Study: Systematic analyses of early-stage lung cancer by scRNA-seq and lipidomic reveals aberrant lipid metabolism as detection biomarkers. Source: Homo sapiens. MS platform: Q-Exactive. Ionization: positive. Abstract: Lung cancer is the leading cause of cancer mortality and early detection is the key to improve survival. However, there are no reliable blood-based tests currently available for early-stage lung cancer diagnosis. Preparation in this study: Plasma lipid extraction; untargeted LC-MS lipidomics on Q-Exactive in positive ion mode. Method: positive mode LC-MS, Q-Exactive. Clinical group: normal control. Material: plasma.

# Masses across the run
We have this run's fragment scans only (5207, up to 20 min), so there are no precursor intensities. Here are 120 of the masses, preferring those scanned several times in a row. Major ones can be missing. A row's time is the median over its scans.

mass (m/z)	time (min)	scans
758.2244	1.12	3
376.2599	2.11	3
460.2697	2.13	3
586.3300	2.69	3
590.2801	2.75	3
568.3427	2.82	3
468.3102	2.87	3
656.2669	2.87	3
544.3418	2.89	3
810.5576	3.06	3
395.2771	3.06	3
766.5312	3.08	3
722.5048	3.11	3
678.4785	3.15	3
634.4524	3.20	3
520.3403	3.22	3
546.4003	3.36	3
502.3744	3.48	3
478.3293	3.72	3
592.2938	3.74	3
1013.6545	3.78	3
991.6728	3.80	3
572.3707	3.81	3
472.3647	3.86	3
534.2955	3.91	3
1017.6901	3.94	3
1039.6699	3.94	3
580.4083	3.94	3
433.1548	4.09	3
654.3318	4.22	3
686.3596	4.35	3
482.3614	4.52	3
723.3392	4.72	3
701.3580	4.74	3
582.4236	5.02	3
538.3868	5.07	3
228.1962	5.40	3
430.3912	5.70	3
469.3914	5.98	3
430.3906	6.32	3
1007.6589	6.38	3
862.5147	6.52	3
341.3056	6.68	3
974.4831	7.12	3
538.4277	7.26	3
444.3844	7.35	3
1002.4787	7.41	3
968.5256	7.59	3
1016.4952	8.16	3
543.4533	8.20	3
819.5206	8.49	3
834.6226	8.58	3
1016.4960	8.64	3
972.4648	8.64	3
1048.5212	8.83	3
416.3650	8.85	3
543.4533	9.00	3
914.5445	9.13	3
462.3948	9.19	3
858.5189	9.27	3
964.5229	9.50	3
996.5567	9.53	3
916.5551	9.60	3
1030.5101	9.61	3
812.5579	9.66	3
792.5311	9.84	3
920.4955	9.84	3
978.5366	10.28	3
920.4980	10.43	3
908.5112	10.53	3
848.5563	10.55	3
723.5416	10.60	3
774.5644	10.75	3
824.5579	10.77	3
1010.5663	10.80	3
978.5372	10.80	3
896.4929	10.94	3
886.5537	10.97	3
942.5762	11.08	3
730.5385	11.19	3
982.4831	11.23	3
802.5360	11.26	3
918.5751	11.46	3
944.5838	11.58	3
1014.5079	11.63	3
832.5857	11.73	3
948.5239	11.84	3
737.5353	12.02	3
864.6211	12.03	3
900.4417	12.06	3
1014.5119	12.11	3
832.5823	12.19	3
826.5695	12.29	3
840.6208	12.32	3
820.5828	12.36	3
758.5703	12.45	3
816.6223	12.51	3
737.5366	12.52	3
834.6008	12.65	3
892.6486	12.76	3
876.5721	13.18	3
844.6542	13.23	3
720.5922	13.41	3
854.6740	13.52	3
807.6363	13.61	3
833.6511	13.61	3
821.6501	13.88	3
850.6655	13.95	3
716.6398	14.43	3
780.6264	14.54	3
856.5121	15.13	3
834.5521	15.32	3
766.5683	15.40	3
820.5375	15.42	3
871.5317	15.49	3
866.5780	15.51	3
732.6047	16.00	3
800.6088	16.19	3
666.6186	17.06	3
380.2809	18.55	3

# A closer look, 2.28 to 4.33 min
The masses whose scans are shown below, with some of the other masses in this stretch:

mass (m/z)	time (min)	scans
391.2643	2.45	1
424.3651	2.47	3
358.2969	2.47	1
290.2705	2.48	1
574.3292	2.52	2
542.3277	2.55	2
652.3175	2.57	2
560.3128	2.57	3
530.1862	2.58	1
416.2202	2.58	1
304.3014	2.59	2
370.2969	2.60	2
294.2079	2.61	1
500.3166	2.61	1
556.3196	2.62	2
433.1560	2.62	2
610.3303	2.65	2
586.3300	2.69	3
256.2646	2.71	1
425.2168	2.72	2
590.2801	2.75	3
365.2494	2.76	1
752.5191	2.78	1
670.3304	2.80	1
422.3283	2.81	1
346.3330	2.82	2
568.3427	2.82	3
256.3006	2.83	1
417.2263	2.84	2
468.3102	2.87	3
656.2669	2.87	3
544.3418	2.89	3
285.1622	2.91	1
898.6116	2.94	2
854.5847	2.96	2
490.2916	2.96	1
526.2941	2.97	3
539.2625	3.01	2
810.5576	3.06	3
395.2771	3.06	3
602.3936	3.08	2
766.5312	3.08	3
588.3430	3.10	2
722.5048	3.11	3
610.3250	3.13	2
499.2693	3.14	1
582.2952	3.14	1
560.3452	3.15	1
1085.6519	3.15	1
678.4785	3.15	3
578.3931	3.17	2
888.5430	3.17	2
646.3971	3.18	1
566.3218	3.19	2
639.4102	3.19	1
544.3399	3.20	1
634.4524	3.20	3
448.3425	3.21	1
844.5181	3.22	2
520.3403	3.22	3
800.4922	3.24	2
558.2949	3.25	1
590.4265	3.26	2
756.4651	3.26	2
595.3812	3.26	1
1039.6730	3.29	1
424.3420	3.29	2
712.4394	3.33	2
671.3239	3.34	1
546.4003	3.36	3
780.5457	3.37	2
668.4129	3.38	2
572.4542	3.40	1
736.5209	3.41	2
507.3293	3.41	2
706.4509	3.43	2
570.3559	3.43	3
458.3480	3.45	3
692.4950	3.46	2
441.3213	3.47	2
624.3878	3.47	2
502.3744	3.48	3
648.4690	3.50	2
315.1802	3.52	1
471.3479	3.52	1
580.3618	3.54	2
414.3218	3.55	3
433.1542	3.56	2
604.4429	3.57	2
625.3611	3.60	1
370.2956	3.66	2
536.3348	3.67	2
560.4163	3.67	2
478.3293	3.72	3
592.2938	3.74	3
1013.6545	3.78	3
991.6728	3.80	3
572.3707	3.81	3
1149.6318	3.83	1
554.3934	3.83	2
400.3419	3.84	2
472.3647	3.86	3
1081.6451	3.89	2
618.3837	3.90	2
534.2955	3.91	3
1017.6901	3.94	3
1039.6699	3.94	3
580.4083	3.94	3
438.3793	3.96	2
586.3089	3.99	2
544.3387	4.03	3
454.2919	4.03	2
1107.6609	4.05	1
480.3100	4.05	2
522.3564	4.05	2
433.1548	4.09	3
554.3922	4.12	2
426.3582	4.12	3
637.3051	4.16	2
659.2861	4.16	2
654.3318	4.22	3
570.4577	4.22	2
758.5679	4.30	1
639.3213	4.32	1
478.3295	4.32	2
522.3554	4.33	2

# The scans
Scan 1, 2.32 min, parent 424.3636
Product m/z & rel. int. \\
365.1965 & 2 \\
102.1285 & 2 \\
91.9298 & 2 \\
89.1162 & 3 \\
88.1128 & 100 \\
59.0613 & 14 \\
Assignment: Best ion formula, uncertain: C22H50NO6+. This ion alone may not settle the call.
Fragment ions:
88.1128: C5H14N+

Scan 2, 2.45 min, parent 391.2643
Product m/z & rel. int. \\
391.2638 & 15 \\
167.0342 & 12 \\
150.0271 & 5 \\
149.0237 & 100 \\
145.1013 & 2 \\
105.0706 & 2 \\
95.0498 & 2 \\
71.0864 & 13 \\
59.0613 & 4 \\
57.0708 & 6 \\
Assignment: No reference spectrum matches. Formula: undetermined. By mass alone: 71.0864 C5H11+, 57.0708 C4H9+.

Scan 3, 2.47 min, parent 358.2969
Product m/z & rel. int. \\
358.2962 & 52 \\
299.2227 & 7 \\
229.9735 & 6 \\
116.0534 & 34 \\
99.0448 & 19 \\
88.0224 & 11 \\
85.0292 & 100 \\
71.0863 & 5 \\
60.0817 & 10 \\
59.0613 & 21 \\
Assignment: acylcarnitine; CAR 13:0; C20H39NO4; [M+H]+. Branching and the place of the chain on the backbone are not determined.
Fragment ions:
60.0817: C3H10N+
71.0863: C5H11+
85.0292: C4H5O2+
99.0448: C5H7O2+
299.2227: C17H31O4+ loss of C3H9N
358.2962: C20H40NO4+ precursor

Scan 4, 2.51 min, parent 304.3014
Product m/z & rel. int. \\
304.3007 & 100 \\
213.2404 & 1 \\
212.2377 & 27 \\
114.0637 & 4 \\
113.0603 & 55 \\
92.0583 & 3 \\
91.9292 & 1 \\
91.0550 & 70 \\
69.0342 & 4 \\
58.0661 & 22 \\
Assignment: Benzododecinium, CCCCCCCCCCCC[N+](C)(C)Cc1ccccc1 or a close isomer (C21H38N, [M]+). Class: Benzene and substituted derivatives.
Fragment ions:
58.0661: C3H8N+
91.0550: C7H7+
212.2377: C14H30N+ loss of C7H8
304.3007: C21H38N+ precursor

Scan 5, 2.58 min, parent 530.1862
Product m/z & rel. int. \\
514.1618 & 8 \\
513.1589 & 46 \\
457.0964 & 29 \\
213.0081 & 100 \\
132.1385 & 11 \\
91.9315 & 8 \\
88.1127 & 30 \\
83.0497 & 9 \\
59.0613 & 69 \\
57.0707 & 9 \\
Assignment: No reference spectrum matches. Ranked ion formulas (unconfirmed): C17H33N5O12P+, score 0.81; C22H29N5NaO9+, score 0.10. If C17H33N5O12P+: peaks explained: 513.1589 C17H30N4O12P+, 457.0964 C13H22N4O12P+, 213.0081 C7H6N2O4P+, 132.1385 C7H18NO+, 88.1127 C5H14N+, 83.0497 C5H7O+, 59.0613 C2H7N2+, 57.0707 C4H9+.

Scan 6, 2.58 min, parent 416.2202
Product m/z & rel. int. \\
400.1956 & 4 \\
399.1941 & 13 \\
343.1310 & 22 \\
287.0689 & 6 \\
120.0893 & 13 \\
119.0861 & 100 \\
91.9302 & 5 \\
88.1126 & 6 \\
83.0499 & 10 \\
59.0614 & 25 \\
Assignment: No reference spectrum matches. Ranked ion formulas (unconfirmed): C22H30N3O5+, score 0.31. Precursor loses NH3 to 399.1941. By mass alone: 119.0861 C9H11+, 88.1126 C5H14N+, 59.0614 C2H7N2+.

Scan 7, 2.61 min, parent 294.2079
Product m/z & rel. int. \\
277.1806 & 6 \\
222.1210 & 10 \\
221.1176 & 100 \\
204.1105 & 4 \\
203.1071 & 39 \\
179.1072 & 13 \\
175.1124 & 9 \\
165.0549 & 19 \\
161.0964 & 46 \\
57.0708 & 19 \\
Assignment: Ion formula C17H28NO3+; adduct and structure open. Class: Benzene and substituted derivatives.
Fragment ions:
57.0708: C4H9+
161.0964: C11H13O+ loss of C6H15NO2
165.0549: C9H9O3+ loss of C8H19N
175.1124: C12H15O+ loss of C5H13NO2
179.1072: C11H15O2+ loss of C6H13NO
221.1176: C13H17O3+ loss of C4H11N
277.1806: C17H25O3+ loss of NH3

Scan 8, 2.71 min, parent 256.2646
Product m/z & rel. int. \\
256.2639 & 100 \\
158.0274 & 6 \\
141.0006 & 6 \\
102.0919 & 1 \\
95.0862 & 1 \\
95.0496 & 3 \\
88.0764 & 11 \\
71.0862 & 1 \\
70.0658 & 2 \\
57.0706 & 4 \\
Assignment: C16H34NO+; most likely C16H33NO as [M+H]+. No structure assigned.
Fragment ions:
57.0706: C4H9+ loss of C12H25NO
70.0658: C4H8N+ loss of C12H26O
71.0862: C5H11+ loss of C11H23NO
88.0764: C4H10NO+ loss of C12H24
95.0862: C7H11+
102.0919: C5H12NO+ loss of C11H22
256.2639: C16H34NO+ precursor
Possible structures for C16H33NO [M+H]+ (probability):
4-Dodecylmorpholine, CCCCCCCCCCCCN1CCOCC1: 10%
Palmitamide, CCCCCCCCCCCCCCCC(N)=O: 10%
not listed: 80%

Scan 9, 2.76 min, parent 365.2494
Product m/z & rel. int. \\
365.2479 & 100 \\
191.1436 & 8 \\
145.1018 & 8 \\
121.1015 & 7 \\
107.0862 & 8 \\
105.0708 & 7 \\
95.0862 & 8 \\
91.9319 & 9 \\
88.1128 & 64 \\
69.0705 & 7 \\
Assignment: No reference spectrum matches. Formula: undetermined. By mass alone: 145.1018 C11H13+, 107.0862 C8H11+, 105.0708 C8H9+, 95.0862 C7H11+, 88.1128 C5H14N+, 69.0705 C5H9+.

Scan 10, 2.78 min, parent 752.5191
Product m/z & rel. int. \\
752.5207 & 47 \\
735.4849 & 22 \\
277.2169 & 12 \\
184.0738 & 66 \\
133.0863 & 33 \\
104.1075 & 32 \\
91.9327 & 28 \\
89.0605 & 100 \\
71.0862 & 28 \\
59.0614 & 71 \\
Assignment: phosphatidylcholine; PC 34:5; C42H74NO8P; [M+H]+. Sum composition; the individual chains are not resolved.
Fragment ions:
71.0862: C5H11+
104.1075: C5H14NO+
277.2169: C18H29O2+
752.5207: C42H75NO8P+ precursor

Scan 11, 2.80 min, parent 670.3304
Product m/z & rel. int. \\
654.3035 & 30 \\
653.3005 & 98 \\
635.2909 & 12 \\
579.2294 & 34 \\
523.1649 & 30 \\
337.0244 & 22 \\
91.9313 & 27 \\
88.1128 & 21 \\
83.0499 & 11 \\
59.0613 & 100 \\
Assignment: The ion is best explained as C35H41FN9O4+.
Fragment ions:
59.0613: C2H7N2+
83.0499: C5H7O+
88.1128: C5H14N+
635.2909: C35H36FN8O3+ loss of H2O + NH3
653.3005: C35H38FN8O4+ loss of NH3

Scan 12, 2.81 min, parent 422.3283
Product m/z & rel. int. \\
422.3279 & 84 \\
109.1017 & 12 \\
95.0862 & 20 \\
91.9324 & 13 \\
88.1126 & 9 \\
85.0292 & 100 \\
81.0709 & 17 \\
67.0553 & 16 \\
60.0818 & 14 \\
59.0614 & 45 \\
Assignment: Ion formula C25H44NO4+; adduct and structure open. Class: Fatty Acyls.
Fragment ions:
60.0818: C3H10N+
67.0553: C5H7+
81.0709: C6H9+
85.0292: C4H5O2+
88.1126: C5H14N+
95.0862: C7H11+
109.1017: C8H13+
422.3279: C25H44NO4+ precursor

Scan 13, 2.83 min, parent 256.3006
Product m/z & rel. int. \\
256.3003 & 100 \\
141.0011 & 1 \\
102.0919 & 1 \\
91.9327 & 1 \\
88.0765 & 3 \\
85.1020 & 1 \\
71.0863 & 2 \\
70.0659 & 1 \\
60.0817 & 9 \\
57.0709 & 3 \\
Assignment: Ion formula C17H38N+; adduct and structure open. Class: Organonitrogen compounds.
Fragment ions:
57.0709: C4H9+ loss of C13H29N
60.0817: C3H10N+ loss of C14H28
71.0863: C5H11+ loss of C12H27N
85.1020: C6H13+ loss of C11H25N
256.3003: C17H38N+ precursor

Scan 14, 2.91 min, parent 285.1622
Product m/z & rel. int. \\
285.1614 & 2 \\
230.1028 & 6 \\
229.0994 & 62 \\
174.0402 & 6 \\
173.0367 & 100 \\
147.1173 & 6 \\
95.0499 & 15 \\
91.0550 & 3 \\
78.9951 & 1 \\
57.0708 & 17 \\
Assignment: C15H26O3P+; most likely C15H25O3P as [M+H]+. No structure assigned. Class: Benzene and substituted derivatives.
Fragment ions:
57.0708: C4H9+
147.1173: C11H15+ loss of C4H11O3P
173.0367: C7H10O3P+ loss of C8H16
229.0994: C11H18O3P+ loss of C4H8
285.1614: C15H26O3P+ precursor
Possible structures for C15H25O3P [M+H]+ (probability):
(2,4-ditert-butylphenoxy)-methylphosphinic acid, CC(C)(C)c1ccc(OP(C)(=O)O)c(C(C)(C)C)c1: 32%
(2,4-ditert-butylphenyl) methyl hydrogen phosphite, COP(O)Oc1ccc(C(C)(C)C)cc1C(C)(C)C: 18%
not listed: 50%

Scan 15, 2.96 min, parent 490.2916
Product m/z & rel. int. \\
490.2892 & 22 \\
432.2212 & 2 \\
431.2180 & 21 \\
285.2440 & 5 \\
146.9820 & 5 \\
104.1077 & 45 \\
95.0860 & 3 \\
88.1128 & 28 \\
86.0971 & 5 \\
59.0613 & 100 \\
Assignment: Ion formula C22H46NNaO7P+; adduct and structure open.

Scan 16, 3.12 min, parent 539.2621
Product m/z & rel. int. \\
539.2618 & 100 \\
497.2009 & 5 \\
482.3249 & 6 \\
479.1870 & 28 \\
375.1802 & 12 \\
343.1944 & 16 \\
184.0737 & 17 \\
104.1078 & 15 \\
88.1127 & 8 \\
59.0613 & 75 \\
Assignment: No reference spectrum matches. Formula: undetermined. By mass alone: 104.1078 C5H14NO+, 88.1127 C5H14N+, 59.0613 C2H7N2+.

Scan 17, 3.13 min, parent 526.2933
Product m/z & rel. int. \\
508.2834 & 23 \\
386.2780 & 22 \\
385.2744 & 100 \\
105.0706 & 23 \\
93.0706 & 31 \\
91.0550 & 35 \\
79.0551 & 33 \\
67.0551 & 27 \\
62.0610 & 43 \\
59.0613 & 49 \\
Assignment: Ion formula C27H45NO7P+; adduct and structure open. Class: Glycerophospholipids.
Fragment ions:
62.0610: C2H8NO+
67.0551: C5H7+
79.0551: C6H7+
91.0550: C7H7+
93.0706: C7H9+
105.0706: C8H9+
508.2834: C27H43NO6P+ loss of H2O

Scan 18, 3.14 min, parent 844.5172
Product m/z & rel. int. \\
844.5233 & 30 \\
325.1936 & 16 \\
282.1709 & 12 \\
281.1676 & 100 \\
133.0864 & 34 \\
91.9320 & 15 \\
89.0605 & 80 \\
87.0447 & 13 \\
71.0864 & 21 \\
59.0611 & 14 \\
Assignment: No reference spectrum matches. Formula: undetermined. By mass alone: 89.0605 C4H9O2+, 87.0447 C4H7O2+, 71.0864 C5H11+, 59.0611 C2H7N2+.

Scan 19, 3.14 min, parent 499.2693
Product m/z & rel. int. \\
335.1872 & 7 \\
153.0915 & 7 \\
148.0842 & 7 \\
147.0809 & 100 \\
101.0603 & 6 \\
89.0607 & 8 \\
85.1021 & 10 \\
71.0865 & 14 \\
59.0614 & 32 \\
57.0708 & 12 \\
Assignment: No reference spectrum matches. Formula: undetermined. By mass alone: 89.0607 C4H9O2+, 85.1021 C6H13+, 71.0865 C5H11+, 59.0614 C2H7N2+, 57.0708 C4H9+.

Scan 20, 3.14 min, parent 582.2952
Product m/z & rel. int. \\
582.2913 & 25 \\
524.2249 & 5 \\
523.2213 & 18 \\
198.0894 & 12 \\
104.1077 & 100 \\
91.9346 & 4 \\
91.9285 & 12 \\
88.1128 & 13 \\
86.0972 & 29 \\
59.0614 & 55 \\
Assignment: C28H50KNO7P+; most likely C28H50NO7P as [M+K]+. No structure assigned. Class: Glycerophospholipids.
Fragment ions:
86.0972: C5H12N+
88.1128: C5H14N+
104.1077: C5H14NO+
523.2213: C25H41KO7P+ loss of C3H9N

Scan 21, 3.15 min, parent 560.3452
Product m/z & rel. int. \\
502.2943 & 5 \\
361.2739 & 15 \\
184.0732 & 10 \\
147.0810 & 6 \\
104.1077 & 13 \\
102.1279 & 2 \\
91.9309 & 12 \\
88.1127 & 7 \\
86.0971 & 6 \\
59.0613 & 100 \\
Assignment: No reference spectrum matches. Formula: undetermined. By mass alone: 104.1077 C5H14NO+, 88.1127 C5H14N+, 86.0971 C5H12N+, 59.0613 C2H7N2+.

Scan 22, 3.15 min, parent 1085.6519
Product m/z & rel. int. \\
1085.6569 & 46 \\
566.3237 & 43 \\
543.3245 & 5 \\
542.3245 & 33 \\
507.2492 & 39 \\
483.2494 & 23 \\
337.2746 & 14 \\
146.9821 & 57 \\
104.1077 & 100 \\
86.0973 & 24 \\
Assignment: Best ion formula, uncertain: C54H100N2NaO14P2+.
Fragment ions:
86.0973: C5H12N+
104.1077: C5H14NO+
1085.6569: C54H100N2NaO14P2+ precursor

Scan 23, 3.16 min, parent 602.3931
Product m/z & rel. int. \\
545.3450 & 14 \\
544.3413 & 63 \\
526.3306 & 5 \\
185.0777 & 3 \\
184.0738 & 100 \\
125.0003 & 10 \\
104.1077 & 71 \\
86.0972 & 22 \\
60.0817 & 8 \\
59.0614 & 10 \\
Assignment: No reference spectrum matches. Formula: undetermined. By mass alone: 104.1077 C5H14NO+, 86.0972 C5H12N+, 60.0817 C3H10N+, 59.0614 C2H7N2+.

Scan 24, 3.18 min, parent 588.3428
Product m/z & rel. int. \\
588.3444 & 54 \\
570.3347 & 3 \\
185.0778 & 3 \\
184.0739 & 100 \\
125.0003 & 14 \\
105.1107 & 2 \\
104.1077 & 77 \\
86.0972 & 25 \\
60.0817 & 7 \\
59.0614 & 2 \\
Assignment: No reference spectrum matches. Formula: undetermined. By mass alone: 104.1077 C5H14NO+, 86.0972 C5H12N+, 60.0817 C3H10N+.

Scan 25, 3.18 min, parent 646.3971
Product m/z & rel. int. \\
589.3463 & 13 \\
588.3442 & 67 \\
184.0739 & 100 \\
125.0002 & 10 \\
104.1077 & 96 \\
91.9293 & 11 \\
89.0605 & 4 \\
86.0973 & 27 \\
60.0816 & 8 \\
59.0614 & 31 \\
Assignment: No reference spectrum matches. Formula: undetermined. By mass alone: 104.1077 C5H14NO+, 86.0973 C5H12N+, 60.0816 C3H10N+, 59.0614 C2H7N2+.

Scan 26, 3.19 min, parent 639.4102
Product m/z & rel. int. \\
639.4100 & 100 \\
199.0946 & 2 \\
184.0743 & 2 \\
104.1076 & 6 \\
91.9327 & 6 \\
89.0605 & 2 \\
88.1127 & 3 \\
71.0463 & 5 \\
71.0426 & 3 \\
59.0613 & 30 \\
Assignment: Best ion formula, uncertain: C33H60NaO10+. This ion alone may not settle the call.

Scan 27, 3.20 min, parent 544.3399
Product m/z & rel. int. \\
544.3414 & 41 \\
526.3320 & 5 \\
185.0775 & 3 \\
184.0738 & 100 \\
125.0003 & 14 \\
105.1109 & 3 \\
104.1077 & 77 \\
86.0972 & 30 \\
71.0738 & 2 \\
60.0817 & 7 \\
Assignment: Comes out with scan 20, and the two masses fit one molecule, C28H50NO7P, as [M+K]+ there and [M+H]+ here. LPC 20:4, C28H50NO7P, [M+H]+; lysophosphatidylcholine by its class-specific fragments.
Fragment ions:
60.0817: C3H10N+
86.0972: C5H12N+
104.1077: C5H14NO+
125.0003: C2H6O4P+
526.3320: C28H49NO6P+ loss of H2O
544.3414: C28H51NO7P+ precursor

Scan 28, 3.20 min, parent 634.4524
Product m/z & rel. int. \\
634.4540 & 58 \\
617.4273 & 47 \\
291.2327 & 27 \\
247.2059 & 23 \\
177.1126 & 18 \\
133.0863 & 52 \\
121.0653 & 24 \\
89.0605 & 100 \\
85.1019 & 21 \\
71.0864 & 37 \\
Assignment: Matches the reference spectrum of Nonoxynol-9. Formula C33H60O10, ion [M+NH4]+, structure CCCCCCCCCc1ccc(OCCOCCOCCOCCOCCOCCOCCOCCOCCO)cc1. Belongs to Benzenoids > Phenol ethers.
Fragment ions:
71.0864: C5H11+ (piece *CCCCC)
85.1019: C6H13+ (piece *CCCCCC)
89.0605: C4H9O2+ (piece *CCOCCO)
121.0653: C8H9O+
133.0863: C6H13O3+ (piece *CCOCCOCCO)
177.1126: C8H17O4+ (piece *CCOCCOCCOCCO)
247.2059: C17H27O+ (piece *CCOc1ccc(CCCCCCCCC)cc1)
291.2327: C19H31O2+ (piece *CCOCCOc1ccc(CCCCCCCCC)cc1)
617.4273: C33H61O10+ loss of NH3
634.4540: C33H64NO10+ precursor

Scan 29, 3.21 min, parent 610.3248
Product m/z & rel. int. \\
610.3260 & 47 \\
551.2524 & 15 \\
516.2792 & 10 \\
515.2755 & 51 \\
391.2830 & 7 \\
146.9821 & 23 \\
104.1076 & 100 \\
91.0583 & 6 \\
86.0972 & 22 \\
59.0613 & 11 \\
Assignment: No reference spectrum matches. Formula: undetermined. Precursor loses C3H9N to 551.2524. By mass alone: 104.1076 C5H14NO+, 86.0972 C5H12N+, 59.0613 C2H7N2+.

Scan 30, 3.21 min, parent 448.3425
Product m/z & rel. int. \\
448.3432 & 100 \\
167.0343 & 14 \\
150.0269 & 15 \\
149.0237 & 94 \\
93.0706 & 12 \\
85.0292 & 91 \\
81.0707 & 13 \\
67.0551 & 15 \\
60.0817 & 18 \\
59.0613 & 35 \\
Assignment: Best ion formula, uncertain: C27H46NO4+.
Fragment ions:
60.0817: C3H10N+
67.0551: C5H7+
81.0707: C6H9+
85.0292: C4H5O2+
93.0706: C7H9+
149.0237: C8H5O3+
167.0343: C8H7O4+
448.3432: C27H46NO4+ precursor

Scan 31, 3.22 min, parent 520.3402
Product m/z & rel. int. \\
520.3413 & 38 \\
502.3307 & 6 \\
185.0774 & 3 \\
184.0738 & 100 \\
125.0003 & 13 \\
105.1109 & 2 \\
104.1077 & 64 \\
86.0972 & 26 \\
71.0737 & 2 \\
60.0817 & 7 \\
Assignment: lysophosphatidylcholine; LPC 18:2; C26H50NO7P; [M+H]+.
Fragment ions:
60.0817: C3H10N+
86.0972: C5H12N+
104.1077: C5H14NO+
125.0003: C2H6O4P+
502.3307: C26H49NO6P+ loss of H2O
520.3413: C26H51NO7P+ precursor

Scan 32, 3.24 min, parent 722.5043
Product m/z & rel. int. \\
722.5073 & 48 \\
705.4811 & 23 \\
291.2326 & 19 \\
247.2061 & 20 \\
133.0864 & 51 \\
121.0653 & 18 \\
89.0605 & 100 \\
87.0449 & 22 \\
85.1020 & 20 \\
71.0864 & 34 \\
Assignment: Tentatively CCCCCCCCCc1ccc(OCCOCCOCCOCCOCCOCCOCCOCCOCCOCCOCCO)cc1 or a related isomer (C37H68O12, [M+NH4]+). Class: Phenol ethers.
Fragment ions:
71.0864: C5H11+
85.1020: C6H13+
87.0449: C4H7O2+
89.0605: C4H9O2+
121.0653: C8H9O+
133.0864: C6H13O3+
247.2061: C17H27O+
291.2326: C19H31O2+
705.4811: C37H69O12+ loss of NH3
722.5073: C37H72NO12+ precursor
Possible structures for C37H68O12 [M+NH4]+ (probability):
CCCCCCCCCc1ccc(OCCOCCOCCOCCOCCOCCOCCOCCOCCOCCOCCO)cc1: 37%
CCCCCCC(C)(C)c1ccc(OCCOCCOCCOCCOCCOCCOCCOCCOCCOCCOCCO)cc1: 11%
CCC(C)CCC(CC)c1ccc(OCCOCCOCCOCCOCCOCCOCCOCCOCCOCCOCCO)cc1: 6%
not listed: 46%

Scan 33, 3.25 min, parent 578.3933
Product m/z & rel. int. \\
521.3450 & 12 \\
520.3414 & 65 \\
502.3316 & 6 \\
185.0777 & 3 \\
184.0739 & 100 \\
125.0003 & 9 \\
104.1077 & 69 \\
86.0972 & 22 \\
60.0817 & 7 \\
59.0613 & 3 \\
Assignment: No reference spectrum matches. Formula: undetermined. By mass alone: 104.1077 C5H14NO+, 86.0972 C5H12N+, 60.0817 C3H10N+.

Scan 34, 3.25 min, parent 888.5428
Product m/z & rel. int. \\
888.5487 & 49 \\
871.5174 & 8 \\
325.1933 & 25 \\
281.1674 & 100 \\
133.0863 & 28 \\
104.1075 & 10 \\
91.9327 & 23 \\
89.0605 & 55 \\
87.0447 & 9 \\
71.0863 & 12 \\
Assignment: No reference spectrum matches. Formula: undetermined. By mass alone: 104.1075 C5H14NO+, 89.0605 C4H9O2+, 87.0447 C4H7O2+, 71.0863 C5H11+.

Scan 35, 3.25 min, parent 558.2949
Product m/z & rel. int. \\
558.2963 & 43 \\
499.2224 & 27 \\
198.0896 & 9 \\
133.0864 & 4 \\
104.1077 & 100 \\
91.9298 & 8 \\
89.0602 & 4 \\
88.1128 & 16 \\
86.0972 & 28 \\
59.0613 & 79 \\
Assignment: Elutes with scan 31, and together they fit one molecule, C26H50NO7P, as [M+H]+ there and [M+K]+ here. The ion is then C26H50KNO7P+.
Fragment ions:
86.0972: C5H12N+
88.1128: C5H14N+
104.1077: C5H14NO+
499.2224: C23H41KO7P+ loss of C3H9N
558.2963: C26H50KNO7P+ precursor

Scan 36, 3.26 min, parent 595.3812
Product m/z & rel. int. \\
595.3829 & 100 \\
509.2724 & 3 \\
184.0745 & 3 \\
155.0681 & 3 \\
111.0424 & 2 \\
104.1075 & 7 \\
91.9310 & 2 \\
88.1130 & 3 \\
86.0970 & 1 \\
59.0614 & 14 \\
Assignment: Best ion formula, uncertain: C31H56NaO9+. This ion alone may not settle the call.

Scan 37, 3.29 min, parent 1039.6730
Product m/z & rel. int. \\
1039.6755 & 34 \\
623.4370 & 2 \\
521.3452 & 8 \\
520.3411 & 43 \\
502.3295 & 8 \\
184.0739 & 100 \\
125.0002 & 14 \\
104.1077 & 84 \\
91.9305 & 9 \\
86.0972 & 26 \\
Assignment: Appears at about the same time as scan 31, and the two masses fit one molecule, C26H50NO7P, as [M+H]+ there and [2M+H]+ here. The ion is then C52H101N2O14P2+.
Fragment ions:
86.0972: C5H12N+
104.1077: C5H14NO+
1039.6755: C52H101N2O14P2+ precursor

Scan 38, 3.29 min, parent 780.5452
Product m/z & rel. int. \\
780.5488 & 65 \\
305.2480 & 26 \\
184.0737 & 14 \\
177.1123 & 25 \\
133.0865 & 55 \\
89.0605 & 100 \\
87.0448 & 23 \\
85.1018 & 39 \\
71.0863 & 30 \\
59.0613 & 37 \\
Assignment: Best ion formula, uncertain: C40H78NO13+.
Fragment ions:
71.0863: C5H11+
85.1018: C6H13+
87.0448: C4H7O2+
89.0605: C4H9O2+
133.0865: C6H13O3+
177.1123: C8H17O4+
305.2480: C20H33O2+
780.5488: C40H78NO13+ precursor

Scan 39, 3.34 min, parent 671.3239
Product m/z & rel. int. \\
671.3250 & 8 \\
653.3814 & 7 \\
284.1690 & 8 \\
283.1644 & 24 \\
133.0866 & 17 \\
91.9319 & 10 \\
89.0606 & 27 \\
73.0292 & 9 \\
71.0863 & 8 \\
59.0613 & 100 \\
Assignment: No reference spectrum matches. Formula: undetermined. By mass alone: 89.0606 C4H9O2+, 73.0292 C3H5O2+, 71.0863 C5H11+, 59.0613 C2H7N2+.

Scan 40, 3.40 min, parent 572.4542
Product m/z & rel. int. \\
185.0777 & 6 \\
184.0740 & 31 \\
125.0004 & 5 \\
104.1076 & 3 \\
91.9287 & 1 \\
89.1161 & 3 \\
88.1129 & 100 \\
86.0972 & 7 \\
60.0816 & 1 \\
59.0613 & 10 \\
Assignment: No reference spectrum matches. Formula: undetermined. By mass alone: 88.1129 C5H14N+, 86.0972 C5H12N+, 59.0613 C2H7N2+.

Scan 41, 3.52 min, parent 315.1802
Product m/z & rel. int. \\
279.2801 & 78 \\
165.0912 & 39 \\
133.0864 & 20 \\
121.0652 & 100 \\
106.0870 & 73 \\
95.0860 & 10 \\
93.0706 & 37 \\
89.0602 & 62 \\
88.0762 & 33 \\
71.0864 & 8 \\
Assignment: C16H27O6+; most likely C16H26O6 as [M+H]+. No structure assigned.
Fragment ions:
71.0864: C5H11+
89.0602: C4H9O2+
93.0706: C7H9+
95.0860: C7H11+
121.0652: C8H9O+ loss of C8H18O5
133.0864: C6H13O3+ loss of C10H14O3
165.0912: C10H13O2+ loss of C6H14O4
Possible structures for C16H26O6 [M+H]+ (probability):
2-[2-[2-[2-(2-phenoxyethoxy)ethoxy]ethoxy]ethoxy]ethanol, OCCOCCOCCOCCOCCOc1ccccc1: 49%
2,5,8,11,14,17-hexaoxabicyclo[16.4.0]docosa-19,21-diene, C1=CC2OCCOCCOCCOCCOCCOC2C=C1: 5%
not listed: 46%

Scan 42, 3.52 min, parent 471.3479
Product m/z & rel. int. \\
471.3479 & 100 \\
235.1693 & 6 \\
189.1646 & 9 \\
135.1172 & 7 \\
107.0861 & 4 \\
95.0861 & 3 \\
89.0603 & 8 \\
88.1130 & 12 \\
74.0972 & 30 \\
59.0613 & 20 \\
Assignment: Ion formula C30H47O4+; adduct and structure open.

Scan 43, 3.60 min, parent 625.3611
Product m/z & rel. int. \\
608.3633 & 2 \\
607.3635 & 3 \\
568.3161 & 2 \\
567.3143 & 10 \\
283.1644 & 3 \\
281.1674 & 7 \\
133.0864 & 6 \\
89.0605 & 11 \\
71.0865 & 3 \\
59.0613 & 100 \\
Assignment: Best ion formula, uncertain: C28H58NaO11S+. The call may need more than this one scan. Some main peaks are unassigned, so the spectrum may be mixed.

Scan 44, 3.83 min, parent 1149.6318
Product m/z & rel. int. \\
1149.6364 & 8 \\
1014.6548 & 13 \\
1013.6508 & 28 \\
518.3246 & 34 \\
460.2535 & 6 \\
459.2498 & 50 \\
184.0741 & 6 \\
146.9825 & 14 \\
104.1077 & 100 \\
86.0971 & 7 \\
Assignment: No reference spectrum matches. Formula: undetermined. By mass alone: 104.1077 C5H14NO+, 86.0971 C5H12N+.

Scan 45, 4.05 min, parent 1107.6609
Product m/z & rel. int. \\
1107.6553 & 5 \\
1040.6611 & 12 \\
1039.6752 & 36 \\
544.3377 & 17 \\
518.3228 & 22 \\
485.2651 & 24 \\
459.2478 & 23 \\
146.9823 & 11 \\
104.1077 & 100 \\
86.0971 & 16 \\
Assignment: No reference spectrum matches. Formula: undetermined. By mass alone: 104.1077 C5H14NO+, 86.0971 C5H12N+.

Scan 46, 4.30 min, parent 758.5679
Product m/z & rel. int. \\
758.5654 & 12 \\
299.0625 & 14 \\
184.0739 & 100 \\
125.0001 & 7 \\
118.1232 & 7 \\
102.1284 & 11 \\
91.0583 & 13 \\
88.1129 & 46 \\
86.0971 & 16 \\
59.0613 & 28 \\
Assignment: Level 3: PC 34:2 | C42H80NO8P | [M+H]+. Sum composition; the individual chains are not resolved.
Fragment ions:
86.0971: C5H12N+
88.1129: C5H14N+
102.1284: C6H16N+
118.1232: C6H16NO+
125.0001: C2H6O4P+
758.5654: C42H81NO8P+ precursor

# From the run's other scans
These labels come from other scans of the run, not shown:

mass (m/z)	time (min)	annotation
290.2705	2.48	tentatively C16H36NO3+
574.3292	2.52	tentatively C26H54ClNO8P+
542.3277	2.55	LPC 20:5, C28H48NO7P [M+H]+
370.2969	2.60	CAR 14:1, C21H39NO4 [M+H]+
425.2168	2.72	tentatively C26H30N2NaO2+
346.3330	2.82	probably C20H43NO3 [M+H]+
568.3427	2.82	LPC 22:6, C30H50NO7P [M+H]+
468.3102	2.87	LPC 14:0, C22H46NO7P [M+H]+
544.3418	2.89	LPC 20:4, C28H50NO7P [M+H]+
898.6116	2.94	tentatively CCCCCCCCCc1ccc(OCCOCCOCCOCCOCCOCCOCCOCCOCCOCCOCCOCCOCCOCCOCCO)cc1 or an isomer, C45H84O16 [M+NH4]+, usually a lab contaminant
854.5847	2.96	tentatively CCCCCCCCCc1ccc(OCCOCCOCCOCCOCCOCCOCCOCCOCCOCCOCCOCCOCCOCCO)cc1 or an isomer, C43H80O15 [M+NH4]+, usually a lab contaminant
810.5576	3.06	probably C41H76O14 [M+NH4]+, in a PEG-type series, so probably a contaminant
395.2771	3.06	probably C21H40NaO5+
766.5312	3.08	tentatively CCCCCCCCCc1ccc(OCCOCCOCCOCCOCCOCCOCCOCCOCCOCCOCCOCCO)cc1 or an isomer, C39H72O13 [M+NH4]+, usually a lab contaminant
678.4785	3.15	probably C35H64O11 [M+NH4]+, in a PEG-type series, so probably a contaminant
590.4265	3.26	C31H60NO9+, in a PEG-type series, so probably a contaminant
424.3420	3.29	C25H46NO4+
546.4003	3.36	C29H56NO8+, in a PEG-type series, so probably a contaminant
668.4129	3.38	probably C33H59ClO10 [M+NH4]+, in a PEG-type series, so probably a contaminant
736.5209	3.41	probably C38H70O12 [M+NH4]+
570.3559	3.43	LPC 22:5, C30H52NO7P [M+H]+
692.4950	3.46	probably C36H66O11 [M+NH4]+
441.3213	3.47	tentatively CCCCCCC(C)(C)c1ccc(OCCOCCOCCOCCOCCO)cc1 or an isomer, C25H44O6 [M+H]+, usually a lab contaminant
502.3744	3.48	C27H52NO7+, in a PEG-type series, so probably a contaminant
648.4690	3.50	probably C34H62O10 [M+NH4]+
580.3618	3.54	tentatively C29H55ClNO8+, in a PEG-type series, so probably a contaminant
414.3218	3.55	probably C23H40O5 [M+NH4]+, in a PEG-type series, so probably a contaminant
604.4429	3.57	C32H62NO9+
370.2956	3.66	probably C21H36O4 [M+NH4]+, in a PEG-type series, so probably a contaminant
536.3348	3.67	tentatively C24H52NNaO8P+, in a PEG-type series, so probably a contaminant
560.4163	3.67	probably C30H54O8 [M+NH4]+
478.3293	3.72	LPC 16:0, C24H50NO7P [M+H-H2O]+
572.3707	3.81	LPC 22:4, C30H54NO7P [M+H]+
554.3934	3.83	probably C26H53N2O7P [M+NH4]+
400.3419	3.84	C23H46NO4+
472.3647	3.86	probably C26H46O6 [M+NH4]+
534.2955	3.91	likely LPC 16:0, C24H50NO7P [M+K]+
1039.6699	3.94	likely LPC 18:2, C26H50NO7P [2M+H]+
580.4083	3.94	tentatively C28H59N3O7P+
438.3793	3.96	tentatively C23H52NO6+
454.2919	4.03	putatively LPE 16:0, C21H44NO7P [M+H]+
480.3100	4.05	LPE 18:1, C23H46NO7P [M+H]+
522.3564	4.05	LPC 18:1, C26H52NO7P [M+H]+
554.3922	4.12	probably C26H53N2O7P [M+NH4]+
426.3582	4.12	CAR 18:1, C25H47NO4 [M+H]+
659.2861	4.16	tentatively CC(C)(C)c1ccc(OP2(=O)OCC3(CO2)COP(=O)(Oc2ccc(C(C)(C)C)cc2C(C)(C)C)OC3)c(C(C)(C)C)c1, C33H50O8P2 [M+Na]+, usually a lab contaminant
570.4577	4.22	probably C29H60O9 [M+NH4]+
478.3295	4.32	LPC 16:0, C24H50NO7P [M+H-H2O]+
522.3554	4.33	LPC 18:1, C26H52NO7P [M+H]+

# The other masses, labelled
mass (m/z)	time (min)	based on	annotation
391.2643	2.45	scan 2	no label
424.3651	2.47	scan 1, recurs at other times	tentatively C22H50NO6+ (perhaps background, or a peak's tail)
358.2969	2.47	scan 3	CAR 13:0, C20H39NO4 [M+H]+
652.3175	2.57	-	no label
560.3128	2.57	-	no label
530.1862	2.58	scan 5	no label
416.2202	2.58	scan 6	no label
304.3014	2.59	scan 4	Benzododecinium or an isomer, C21H38N [M]+, usually a lab contaminant
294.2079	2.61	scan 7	C17H28NO3+
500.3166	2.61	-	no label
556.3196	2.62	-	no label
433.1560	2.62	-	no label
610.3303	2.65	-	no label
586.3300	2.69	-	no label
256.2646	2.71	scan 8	probably C16H33NO [M+H]+
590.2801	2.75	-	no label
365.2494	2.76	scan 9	no label
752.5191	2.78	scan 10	PC 34:5, C42H74NO8P [M+H]+
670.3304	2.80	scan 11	C35H41FN9O4+
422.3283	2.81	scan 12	C25H44NO4+
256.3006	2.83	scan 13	C17H38N+
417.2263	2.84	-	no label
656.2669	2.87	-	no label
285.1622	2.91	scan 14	probably C15H25O3P [M+H]+
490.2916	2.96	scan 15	probably C22H46NNaO7P+
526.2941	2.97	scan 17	C27H45NO7P+
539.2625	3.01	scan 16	no label
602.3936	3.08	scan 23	no label
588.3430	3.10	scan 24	no label
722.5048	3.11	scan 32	tentatively CCCCCCCCCc1ccc(OCCOCCOCCOCCOCCOCCOCCOCCOCCOCCOCCO)cc1 or an isomer, C37H68O12 [M+NH4]+, usually a lab contaminant
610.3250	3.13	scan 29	no label
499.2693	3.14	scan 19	no label
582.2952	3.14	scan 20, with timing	probably [M+K]+ of the molecule that gives 544.3399 (LPC 20:4)
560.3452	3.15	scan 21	no label
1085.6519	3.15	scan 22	tentatively C54H100N2NaO14P2+
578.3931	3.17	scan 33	no label
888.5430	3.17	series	likely an ethoxylated polymer, one of a series 44.026 Da apart in neutral mass
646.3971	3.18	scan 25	no label
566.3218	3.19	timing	probably [M+Na]+ of the molecule that gives 544.3399 (LPC 20:4)
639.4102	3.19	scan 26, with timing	probably [M+Na]+ of the molecule that gives 634.4524 (putatively Nonoxynol-9), usually a lab contaminant
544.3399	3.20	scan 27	LPC 20:4, C28H50NO7P [M+H]+
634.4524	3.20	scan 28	putatively Nonoxynol-9, C33H60O10 [M+NH4]+, usually a lab contaminant
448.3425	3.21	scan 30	tentatively C27H46NO4+
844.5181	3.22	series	likely an ethoxylated polymer, one of a series 44.026 Da apart in neutral mass
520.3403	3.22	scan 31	LPC 18:2, C26H50NO7P [M+H]+
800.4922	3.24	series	likely an ethoxylated polymer, one of a series 44.026 Da apart in neutral mass
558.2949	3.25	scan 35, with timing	probably [M+K]+ of the molecule that gives 520.3403 (LPC 18:2)
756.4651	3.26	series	likely an ethoxylated polymer, one of a series 44.026 Da apart in neutral mass
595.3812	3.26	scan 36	tentatively C31H56NaO9+
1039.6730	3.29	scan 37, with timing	probably [2M+H]+ of the molecule that gives 520.3403 (LPC 18:2)
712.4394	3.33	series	likely an ethoxylated polymer, one of a series 44.026 Da apart in neutral mass
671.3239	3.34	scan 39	no label
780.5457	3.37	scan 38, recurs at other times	tentatively C40H78NO13+ (perhaps background, or a peak's tail)
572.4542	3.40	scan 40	no label
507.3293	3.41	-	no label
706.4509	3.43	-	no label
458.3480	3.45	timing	probably [M+NH4]+ of the molecule that gives 441.3213 (tentatively CCCCCCC(C)(C)c1ccc(OCCOCCOCCOCCOCCO)cc1 or an isomer), usually a lab contaminant
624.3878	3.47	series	likely an ethoxylated polymer, one of a series 44.026 Da apart in neutral mass
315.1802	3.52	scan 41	probably C16H26O6 [M+H]+
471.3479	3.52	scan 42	probably C30H47O4+
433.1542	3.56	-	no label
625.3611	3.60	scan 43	tentatively C28H58NaO11S+ (the spectrum may be mixed)
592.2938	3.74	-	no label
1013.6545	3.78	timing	probably [2M+Na]+ of the molecule that gives 478.3293 (LPC 16:0)
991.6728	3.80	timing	probably [2M+H]+ of the molecule that gives 478.3293 (LPC 16:0)
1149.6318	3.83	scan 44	no label
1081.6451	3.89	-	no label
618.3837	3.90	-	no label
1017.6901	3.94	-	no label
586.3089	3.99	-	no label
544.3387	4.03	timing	probably [M+Na]+ of the molecule that gives 522.3564 (LPC 18:1)
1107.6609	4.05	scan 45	no label
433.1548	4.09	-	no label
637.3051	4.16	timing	probably [M+H]+ of the molecule that gives 659.2861 (C33H50O8P2), usually a lab contaminant
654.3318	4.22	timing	probably [M+NH4]+ of the molecule that gives 659.2861 (C33H50O8P2), usually a lab contaminant
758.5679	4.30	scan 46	PC 34:2, C42H80NO8P [M+H]+
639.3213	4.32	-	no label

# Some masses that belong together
- At 3.20 min, 3 masses probably come from one molecule, LPC 20:4 (C28H50NO7P): 544.3399 [M+H]+, 566.3218 [M+Na]+ and 582.2952 [M+K]+.
- At 3.20 min, 2 masses probably come from one molecule, putatively Nonoxynol-9 (C33H60O10), usually a lab contaminant: 634.4524 [M+NH4]+ and 639.4102 [M+Na]+.
- At 3.22 min, 3 masses probably come from one molecule, LPC 18:2 (C26H50NO7P): 520.3403 [M+H]+, 558.2949 [M+K]+ and 1039.6730 [2M+H]+.
- At 3.47 min, 2 masses probably come from one molecule, tentatively CCCCCCC(C)(C)c1ccc(OCCOCCOCCOCCOCCO)cc1 or an isomer (C25H44O6), usually a lab contaminant: 441.3213 [M+H]+ and 458.3480 [M+NH4]+.
- At 3.72 min, 3 masses probably come from one molecule, LPC 16:0 (C24H50NO7P): 478.3293 [M+H-H2O]+, 991.6728 [2M+H]+ and 1013.6545 [2M+Na]+.
- At 4.05 min, 2 masses probably come from one molecule, LPC 18:1 (C26H52NO7P): 522.3564 [M+H]+ and 544.3387 [M+Na]+.
- At 4.16 min, 3 masses probably come from one molecule, tentatively CC(C)(C)c1ccc(OP2(=O)OCC3(CO2)COP(=O)(Oc2ccc(C(C)(C)C)cc2C(C)(C)C)OC3)c(C(C)(C)C)c1 (C33H50O8P2), usually a lab contaminant: 659.2861 [M+Na]+, 637.3051 [M+H]+ and 654.3318 [M+NH4]+.